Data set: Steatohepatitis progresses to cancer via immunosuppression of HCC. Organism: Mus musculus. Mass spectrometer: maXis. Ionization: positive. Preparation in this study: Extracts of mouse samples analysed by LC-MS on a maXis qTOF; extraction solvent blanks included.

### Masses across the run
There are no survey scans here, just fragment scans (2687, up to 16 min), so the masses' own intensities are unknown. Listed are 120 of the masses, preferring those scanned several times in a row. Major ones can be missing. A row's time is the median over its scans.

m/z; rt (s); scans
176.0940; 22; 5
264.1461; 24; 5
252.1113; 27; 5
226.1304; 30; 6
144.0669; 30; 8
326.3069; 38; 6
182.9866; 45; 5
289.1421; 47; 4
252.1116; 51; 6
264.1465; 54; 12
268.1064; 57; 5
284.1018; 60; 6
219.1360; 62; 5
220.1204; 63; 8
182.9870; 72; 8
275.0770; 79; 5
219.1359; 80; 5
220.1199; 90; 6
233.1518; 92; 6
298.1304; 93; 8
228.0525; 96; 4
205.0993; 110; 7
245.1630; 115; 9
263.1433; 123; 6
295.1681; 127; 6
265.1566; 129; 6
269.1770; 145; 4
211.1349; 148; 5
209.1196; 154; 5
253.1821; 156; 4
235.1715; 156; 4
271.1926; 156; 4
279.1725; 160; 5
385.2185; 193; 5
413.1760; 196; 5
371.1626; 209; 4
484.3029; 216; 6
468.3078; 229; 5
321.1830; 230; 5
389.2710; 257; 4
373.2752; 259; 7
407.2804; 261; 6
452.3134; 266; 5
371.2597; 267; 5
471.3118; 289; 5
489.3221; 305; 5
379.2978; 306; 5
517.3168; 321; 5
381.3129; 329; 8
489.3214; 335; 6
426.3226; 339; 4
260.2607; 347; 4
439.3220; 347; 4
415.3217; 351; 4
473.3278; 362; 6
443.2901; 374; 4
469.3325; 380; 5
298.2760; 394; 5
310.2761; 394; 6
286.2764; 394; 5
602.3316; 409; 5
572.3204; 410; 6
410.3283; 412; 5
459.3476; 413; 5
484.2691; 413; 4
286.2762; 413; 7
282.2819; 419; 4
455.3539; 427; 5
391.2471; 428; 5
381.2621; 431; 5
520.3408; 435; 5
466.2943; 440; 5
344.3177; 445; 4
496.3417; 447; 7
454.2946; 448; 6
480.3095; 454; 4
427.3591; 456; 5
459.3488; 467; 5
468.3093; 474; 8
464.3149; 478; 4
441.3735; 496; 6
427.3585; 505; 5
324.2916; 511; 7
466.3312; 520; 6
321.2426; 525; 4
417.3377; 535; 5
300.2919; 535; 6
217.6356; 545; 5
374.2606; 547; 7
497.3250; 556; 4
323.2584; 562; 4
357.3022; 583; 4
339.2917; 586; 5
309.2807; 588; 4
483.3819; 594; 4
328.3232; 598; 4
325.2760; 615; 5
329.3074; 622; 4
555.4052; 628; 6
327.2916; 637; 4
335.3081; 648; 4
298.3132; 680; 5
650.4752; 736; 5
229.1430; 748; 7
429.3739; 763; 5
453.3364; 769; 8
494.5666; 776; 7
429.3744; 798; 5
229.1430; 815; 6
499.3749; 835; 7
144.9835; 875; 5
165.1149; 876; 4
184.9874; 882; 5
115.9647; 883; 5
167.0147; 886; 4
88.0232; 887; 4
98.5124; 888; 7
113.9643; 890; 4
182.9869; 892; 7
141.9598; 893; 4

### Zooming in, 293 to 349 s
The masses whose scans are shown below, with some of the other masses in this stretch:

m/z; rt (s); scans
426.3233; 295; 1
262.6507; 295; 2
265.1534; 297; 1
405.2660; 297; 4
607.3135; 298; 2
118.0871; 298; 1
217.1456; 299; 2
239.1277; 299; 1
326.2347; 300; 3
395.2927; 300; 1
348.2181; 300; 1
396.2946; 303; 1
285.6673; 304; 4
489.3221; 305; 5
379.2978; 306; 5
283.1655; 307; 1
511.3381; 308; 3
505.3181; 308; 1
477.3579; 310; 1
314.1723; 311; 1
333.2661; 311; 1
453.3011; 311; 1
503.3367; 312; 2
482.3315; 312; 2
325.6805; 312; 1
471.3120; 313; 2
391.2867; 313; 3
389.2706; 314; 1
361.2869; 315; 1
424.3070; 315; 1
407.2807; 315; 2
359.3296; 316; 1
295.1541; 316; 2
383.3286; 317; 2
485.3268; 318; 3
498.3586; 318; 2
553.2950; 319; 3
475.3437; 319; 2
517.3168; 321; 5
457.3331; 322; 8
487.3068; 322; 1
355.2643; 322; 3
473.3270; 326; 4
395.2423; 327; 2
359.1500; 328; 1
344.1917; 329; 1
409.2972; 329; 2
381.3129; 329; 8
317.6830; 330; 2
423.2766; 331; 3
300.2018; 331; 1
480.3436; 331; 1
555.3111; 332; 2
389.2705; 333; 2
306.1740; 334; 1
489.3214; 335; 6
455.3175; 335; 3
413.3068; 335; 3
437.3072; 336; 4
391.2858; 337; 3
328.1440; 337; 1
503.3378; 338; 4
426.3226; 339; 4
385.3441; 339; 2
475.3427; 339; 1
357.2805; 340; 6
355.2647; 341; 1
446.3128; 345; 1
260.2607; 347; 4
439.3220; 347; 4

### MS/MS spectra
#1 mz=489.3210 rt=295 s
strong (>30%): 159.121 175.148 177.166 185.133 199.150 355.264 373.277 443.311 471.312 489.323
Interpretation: Best ion formula, uncertain: C29H45O6+.
Annotated peaks:
  175.148 C13H19+
  177.166 C13H21+
  185.133 C14H17+
  199.150 C15H19+
  355.264 C24H35O2+
  373.277 C24H37O3+
  471.312 C29H43O5+ (loss of H2O)
  489.323 precursor

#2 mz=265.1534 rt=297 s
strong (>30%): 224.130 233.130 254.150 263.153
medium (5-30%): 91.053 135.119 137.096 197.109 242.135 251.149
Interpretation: No formula scored well. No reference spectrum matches.

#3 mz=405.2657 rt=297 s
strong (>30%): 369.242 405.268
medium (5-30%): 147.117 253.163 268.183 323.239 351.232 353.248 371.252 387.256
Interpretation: The ion is C24H37O5+.
Annotated peaks:
  147.117 C11H15+
  323.239 C23H31O+
  351.232 C24H31O2+ (loss of 3 H2O)
  369.242 C24H33O3+ (loss of 2 H2O)
  387.256 C24H35O4+ (loss of H2O)
  405.268 precursor

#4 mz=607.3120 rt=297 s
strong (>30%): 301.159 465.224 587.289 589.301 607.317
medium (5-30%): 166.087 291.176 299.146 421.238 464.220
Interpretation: C33H43N4O7+; most likely C33H42N4O7 as [M+H]+. No structure assigned. Likely class: Tetrapyrroles and derivatives. This scan alone may not settle the call.
Annotated peaks:
  166.087 C9H12NO2+
  291.176 C21H23O+
  299.146 C22H19O+
  301.159 C22H21O+
  464.220 C26H30N3O5+
  589.301 C33H41N4O6+ (loss of H2O)
  607.317 precursor

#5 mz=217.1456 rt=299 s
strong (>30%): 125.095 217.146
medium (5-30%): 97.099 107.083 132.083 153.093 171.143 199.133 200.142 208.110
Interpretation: Best ion formula, uncertain: C11H21O4+.

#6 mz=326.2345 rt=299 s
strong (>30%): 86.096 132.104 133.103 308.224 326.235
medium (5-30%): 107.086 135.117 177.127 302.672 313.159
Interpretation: The ion is C18H32NO4+.
Structure candidates for C18H31NO4 [M+H]+, most likely first:
  0.14 N-[[3-Hydroxy-2-(2-pentenyl)cyclopentyl]acetyl]isoleucine, CCC=CCC1C(O)CCC1CC(=O)NC(C(=O)O)C(C)CC
  0.10 N-<9,10-dihydrojasmonoyl>-(S)-isoleucine, CCCCCC1C(=O)CCC1CC(=O)NC(C(=O)O)C(C)CC
  0.76 other
Annotated peaks:
  86.096 C5H12N+
  107.086 C8H11+
  133.103 C10H13+
  135.117 C10H15+
  177.127 C12H17O+
  308.224 C18H30NO3+ (loss of H2O)
  326.235 precursor

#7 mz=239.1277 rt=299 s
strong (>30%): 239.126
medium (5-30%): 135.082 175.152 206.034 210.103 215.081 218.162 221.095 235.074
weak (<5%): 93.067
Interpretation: The ion is C11H20NaO4+. Another ion of the same compound would help confirm this.

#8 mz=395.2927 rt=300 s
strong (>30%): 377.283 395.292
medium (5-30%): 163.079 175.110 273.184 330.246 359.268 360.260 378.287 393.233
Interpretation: C22H39N2O4+; most likely C22H38N2O4 as [M+H]+. No structure assigned. This scan alone may not settle the call.
Annotated peaks:
  330.246 C21H32NO2+
  359.268 C22H35N2O2+ (loss of 2 H2O)
  377.283 C22H37N2O3+ (loss of H2O)
  395.292 precursor

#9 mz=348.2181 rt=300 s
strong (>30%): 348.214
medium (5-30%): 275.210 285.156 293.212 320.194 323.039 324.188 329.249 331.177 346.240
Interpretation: Best ion formula, uncertain: C18H31NNaO4+. Another ion of the same compound would help confirm this.

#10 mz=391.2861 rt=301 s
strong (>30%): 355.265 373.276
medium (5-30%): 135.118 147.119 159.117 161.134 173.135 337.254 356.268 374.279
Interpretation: The ion is C24H39O4+.
Annotated peaks:
  135.118 C10H15+
  147.119 C11H15+
  159.117 C12H15+
  161.134 C12H17+
  337.254 C24H33O+ (loss of 3 H2O)
  355.265 C24H35O2+ (loss of 2 H2O)
  373.276 C24H37O3+ (loss of H2O)

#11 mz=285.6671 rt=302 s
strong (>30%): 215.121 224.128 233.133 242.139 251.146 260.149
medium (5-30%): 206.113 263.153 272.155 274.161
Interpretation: No formula scored well. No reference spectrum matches.

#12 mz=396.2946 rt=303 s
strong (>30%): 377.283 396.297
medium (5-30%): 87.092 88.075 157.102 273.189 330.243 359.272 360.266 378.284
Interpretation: By mass alone: 157.102 C12H13+, 88.075 C4H10NO+, 87.092 C4H11N2+. Candidate ion formulas, none certain: C20H38N5O3+, score 0.18. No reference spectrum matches.

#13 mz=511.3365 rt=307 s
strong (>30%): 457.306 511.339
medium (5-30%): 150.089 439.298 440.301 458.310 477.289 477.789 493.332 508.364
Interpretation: Neutral losses: 3 H2O to 457.306. No formula scored well. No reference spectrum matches.

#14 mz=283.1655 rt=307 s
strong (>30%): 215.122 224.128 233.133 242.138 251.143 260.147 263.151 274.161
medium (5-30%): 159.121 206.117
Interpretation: Best ion formula, uncertain: C12H24N2NaO4+. This scan alone may not settle the call. Some main peaks are unassigned, so the spectrum may be mixed.

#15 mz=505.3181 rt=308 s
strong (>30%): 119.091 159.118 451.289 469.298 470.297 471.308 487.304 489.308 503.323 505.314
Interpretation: Best ion formula, uncertain: C29H45O7+.

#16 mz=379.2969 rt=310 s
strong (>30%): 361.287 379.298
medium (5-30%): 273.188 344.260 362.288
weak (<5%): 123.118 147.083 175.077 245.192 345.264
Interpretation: Best ion formula, uncertain: C22H39N2O3+.
Annotated peaks:
  123.118 C9H15+
  175.077 C11H11O2+
  245.192 C17H25O+
  344.260 C22H34NO2+ (loss of H2O + NH3)
  361.287 C22H37N2O2+ (loss of H2O)
  379.298 precursor

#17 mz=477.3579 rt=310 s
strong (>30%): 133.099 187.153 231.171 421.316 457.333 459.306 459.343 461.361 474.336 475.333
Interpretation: Best ion formula, uncertain: C29H49O5+. Some main peaks are unassigned, so the spectrum may be mixed.

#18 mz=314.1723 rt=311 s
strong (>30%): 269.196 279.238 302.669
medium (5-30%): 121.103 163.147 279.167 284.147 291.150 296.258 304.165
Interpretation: By mass alone: 121.103 C9H13+. No formula scored well. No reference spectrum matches.

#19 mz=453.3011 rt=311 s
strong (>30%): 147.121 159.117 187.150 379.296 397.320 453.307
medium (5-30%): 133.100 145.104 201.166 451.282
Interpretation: No formula scored well. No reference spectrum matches.

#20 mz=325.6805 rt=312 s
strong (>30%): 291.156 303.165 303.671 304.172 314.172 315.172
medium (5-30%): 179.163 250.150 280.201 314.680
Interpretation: No formula scored well. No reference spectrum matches.

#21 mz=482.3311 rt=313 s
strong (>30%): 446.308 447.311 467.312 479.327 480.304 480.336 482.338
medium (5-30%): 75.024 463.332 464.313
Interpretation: Neutral losses: 2 H2O to 446.308. No formula scored well. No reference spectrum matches.

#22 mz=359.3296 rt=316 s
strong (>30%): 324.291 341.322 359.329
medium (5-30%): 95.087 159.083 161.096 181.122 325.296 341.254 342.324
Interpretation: Best ion formula, uncertain: C20H43N2O3+. This scan alone may not settle the call.

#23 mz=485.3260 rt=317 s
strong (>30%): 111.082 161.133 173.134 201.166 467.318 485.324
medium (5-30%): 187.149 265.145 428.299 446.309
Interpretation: Best ion formula, uncertain: C30H45O5+.
Annotated peaks:
  111.082 C7H11O+
  161.133 C12H17+
  173.134 C13H17+
  187.149 C14H19+
  201.166 C15H21+
  265.145 C15H21O4+
  467.318 C30H43O4+ (loss of H2O)
  485.324 precursor

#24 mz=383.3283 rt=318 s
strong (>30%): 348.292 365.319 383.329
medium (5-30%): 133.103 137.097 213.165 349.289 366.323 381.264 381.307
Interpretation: Best ion formula, uncertain: C22H43N2O3+.
Annotated peaks:
  133.103 C10H13+
  137.097 C9H13O+
  348.292 C22H38NO2+ (loss of H2O + NH3)
  349.289 C21H37N2O2+
  365.319 C22H41N2O2+ (loss of H2O)
  383.329 precursor

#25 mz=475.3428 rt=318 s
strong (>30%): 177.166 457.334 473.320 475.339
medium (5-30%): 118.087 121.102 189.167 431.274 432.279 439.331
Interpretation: Neutral losses: H2O to 457.334. By mass alone: 121.102 C9H13+, 118.087 C5H12NO2+. No formula scored well. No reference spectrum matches.

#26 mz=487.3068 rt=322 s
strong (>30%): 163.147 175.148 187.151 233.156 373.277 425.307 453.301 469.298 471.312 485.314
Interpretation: Best ion formula, uncertain: C29H43O6+.

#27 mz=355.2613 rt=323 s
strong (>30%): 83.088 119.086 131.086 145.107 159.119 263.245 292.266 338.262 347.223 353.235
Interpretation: By mass alone: 159.119 C12H15+, 119.086 C9H11+. No formula scored well. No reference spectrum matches.

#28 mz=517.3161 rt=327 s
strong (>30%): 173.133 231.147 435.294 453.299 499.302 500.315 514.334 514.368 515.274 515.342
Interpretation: The ion is C30H45O7+.

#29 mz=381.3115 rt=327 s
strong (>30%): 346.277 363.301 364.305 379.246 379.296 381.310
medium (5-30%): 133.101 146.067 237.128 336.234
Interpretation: Best ion formula, uncertain: C22H41N2O3+.

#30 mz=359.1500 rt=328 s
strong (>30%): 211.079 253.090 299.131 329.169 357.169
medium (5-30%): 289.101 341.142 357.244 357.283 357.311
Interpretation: Best ion formula, uncertain: C20H23O6+. Some main peaks are unassigned, so the spectrum may be mixed.

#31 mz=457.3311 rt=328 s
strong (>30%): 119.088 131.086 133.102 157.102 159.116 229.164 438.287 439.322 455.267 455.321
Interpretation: Best ion formula, uncertain: C29H45O4+.

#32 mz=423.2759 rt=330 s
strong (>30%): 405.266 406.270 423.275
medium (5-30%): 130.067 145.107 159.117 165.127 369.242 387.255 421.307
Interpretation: Best ion formula, uncertain: C24H39O6+.
Annotated peaks:
  159.117 C12H15+
  165.127 C11H17O+
  369.242 C24H33O3+ (loss of 3 H2O)
  387.255 C24H35O4+ (loss of 2 H2O)
  405.266 C24H37O5+ (loss of H2O)
  423.275 precursor

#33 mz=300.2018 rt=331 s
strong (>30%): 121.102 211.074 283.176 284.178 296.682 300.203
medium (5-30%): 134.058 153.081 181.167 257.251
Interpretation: Best ion formula, uncertain: C16H30NO2S+. This scan alone may not settle the call.

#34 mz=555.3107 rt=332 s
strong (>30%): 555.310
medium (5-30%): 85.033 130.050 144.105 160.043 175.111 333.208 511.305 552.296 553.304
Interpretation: No formula scored well. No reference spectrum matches.

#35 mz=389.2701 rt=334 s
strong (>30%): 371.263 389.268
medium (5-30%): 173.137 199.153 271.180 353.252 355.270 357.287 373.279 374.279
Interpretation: Best ion formula, uncertain: C24H37O4+. Possibly formed in the source.

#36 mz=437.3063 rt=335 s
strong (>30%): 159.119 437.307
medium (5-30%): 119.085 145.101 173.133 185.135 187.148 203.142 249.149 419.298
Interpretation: Best ion formula, uncertain: C29H41O3+.
Annotated peaks:
  119.085 C9H11+
  145.101 C11H13+
  159.119 C12H15+
  173.133 C13H17+
  185.135 C14H17+
  187.148 C14H19+
  249.149 C15H21O3+
  419.298 C29H39O2+ (loss of H2O)
  437.307 precursor

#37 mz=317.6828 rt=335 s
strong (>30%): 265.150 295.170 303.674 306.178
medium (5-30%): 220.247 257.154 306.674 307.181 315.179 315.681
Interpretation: No formula scored well. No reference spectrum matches.

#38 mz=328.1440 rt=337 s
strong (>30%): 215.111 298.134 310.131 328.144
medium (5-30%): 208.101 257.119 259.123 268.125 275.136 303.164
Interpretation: Neutral losses: CH2O to 298.134, C2H4O2 to 268.125. No formula scored well. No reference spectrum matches.

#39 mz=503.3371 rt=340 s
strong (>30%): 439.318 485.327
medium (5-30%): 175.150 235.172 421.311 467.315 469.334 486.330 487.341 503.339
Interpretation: C30H47O6+; most likely C30H46O6 as [M+H]+. No structure assigned.
Annotated peaks:
  175.150 C13H19+
  235.172 C15H23O2+
  421.311 C29H41O2+
  439.318 C29H43O3+ (loss of CH2O2 + H2O)
  467.315 C30H43O4+ (loss of 2 H2O)
  485.327 C30H45O5+ (loss of H2O)
  503.339 precursor

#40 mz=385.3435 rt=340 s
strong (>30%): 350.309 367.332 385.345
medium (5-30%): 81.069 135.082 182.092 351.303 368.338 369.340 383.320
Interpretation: Best ion formula, uncertain: C22H45N2O3+.
Annotated peaks:
  81.069 C6H9+
  135.082 C9H11O+
  350.309 C22H40NO2+ (loss of H2O + NH3)
  351.303 C21H39N2O2+
  367.332 C22H43N2O2+ (loss of H2O)
  385.345 precursor

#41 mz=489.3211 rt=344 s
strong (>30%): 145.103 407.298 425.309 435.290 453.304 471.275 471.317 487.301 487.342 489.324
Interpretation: Best ion formula, uncertain: C29H45O6+.

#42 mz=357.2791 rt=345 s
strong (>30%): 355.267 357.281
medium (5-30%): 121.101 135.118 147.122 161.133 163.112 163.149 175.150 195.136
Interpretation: Best ion formula, uncertain: C24H37O2+.

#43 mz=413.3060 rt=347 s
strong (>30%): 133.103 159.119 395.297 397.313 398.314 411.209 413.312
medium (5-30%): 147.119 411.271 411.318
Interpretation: Neutral losses: H2O to 395.297. By mass alone: 133.103 C10H13+. No formula scored well. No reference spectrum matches.

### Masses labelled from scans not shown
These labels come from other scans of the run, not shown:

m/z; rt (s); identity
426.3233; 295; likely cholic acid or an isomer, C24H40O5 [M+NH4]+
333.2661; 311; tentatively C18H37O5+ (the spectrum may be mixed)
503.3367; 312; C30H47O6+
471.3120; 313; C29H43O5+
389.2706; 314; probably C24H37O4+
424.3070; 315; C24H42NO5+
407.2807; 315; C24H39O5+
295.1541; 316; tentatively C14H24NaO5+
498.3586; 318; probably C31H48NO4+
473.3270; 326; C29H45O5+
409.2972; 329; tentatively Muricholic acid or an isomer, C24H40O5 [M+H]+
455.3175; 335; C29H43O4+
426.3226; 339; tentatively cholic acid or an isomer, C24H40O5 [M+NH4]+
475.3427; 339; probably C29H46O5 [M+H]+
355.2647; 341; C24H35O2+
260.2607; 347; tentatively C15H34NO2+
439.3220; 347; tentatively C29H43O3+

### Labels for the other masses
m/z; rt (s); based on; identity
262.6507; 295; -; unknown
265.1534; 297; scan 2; unknown
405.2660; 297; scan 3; C24H37O5+
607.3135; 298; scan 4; probably C33H42N4O7 [M+H]+
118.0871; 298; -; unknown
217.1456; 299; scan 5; tentatively C11H21O4+
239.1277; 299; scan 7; probably C11H20NaO4+
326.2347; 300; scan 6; C18H32NO4+
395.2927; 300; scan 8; probably C22H38N2O4 [M+H]+
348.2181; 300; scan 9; tentatively C18H31NNaO4+
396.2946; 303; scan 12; unknown
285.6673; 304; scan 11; unknown
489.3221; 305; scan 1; tentatively C29H45O6+
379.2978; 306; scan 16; tentatively C22H39N2O3+
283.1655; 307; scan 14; tentatively C12H24N2NaO4+ (the spectrum may be mixed)
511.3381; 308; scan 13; unknown
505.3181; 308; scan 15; tentatively C29H45O7+
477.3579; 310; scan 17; tentatively C29H49O5+ (the spectrum may be mixed)
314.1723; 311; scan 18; unknown
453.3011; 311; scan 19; unknown
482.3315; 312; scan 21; unknown
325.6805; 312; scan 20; unknown
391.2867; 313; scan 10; C24H39O4+
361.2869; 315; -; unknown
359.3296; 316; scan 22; tentatively C20H43N2O3+
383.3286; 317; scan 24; tentatively C22H43N2O3+
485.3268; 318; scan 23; tentatively C30H45O5+
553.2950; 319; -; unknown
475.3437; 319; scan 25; unknown
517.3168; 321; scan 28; probably C30H45O7+
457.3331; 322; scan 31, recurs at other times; tentatively C29H45O4+ (perhaps background, or a peak's tail)
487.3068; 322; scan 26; tentatively C29H43O6+
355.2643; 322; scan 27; unknown
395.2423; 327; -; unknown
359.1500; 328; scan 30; tentatively C20H23O6+ (the spectrum may be mixed)
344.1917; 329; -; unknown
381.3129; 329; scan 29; tentatively C22H41N2O3+
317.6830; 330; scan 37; unknown
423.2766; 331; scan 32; tentatively C24H39O6+
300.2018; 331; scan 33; tentatively C16H30NO2S+
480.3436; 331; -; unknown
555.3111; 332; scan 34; unknown
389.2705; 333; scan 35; tentatively C24H37O4+
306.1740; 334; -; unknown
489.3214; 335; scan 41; tentatively C29H45O6+
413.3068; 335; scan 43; unknown
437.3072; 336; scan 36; tentatively C29H41O3+
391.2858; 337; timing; probably [M+H-H2O]+ of the molecule that gives 426.3226 (tentatively cholic acid or an isomer)
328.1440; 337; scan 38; unknown
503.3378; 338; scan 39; probably C30H46O6 [M+H]+
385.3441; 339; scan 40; tentatively C22H45N2O3+
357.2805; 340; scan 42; tentatively C24H37O2+
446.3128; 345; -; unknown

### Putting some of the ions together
- At 339 s, 2 masses probably come from one molecule, tentatively cholic acid or an isomer (C24H40O5): 426.3226 [M+NH4]+ and 391.2858 [M+H-H2O]+.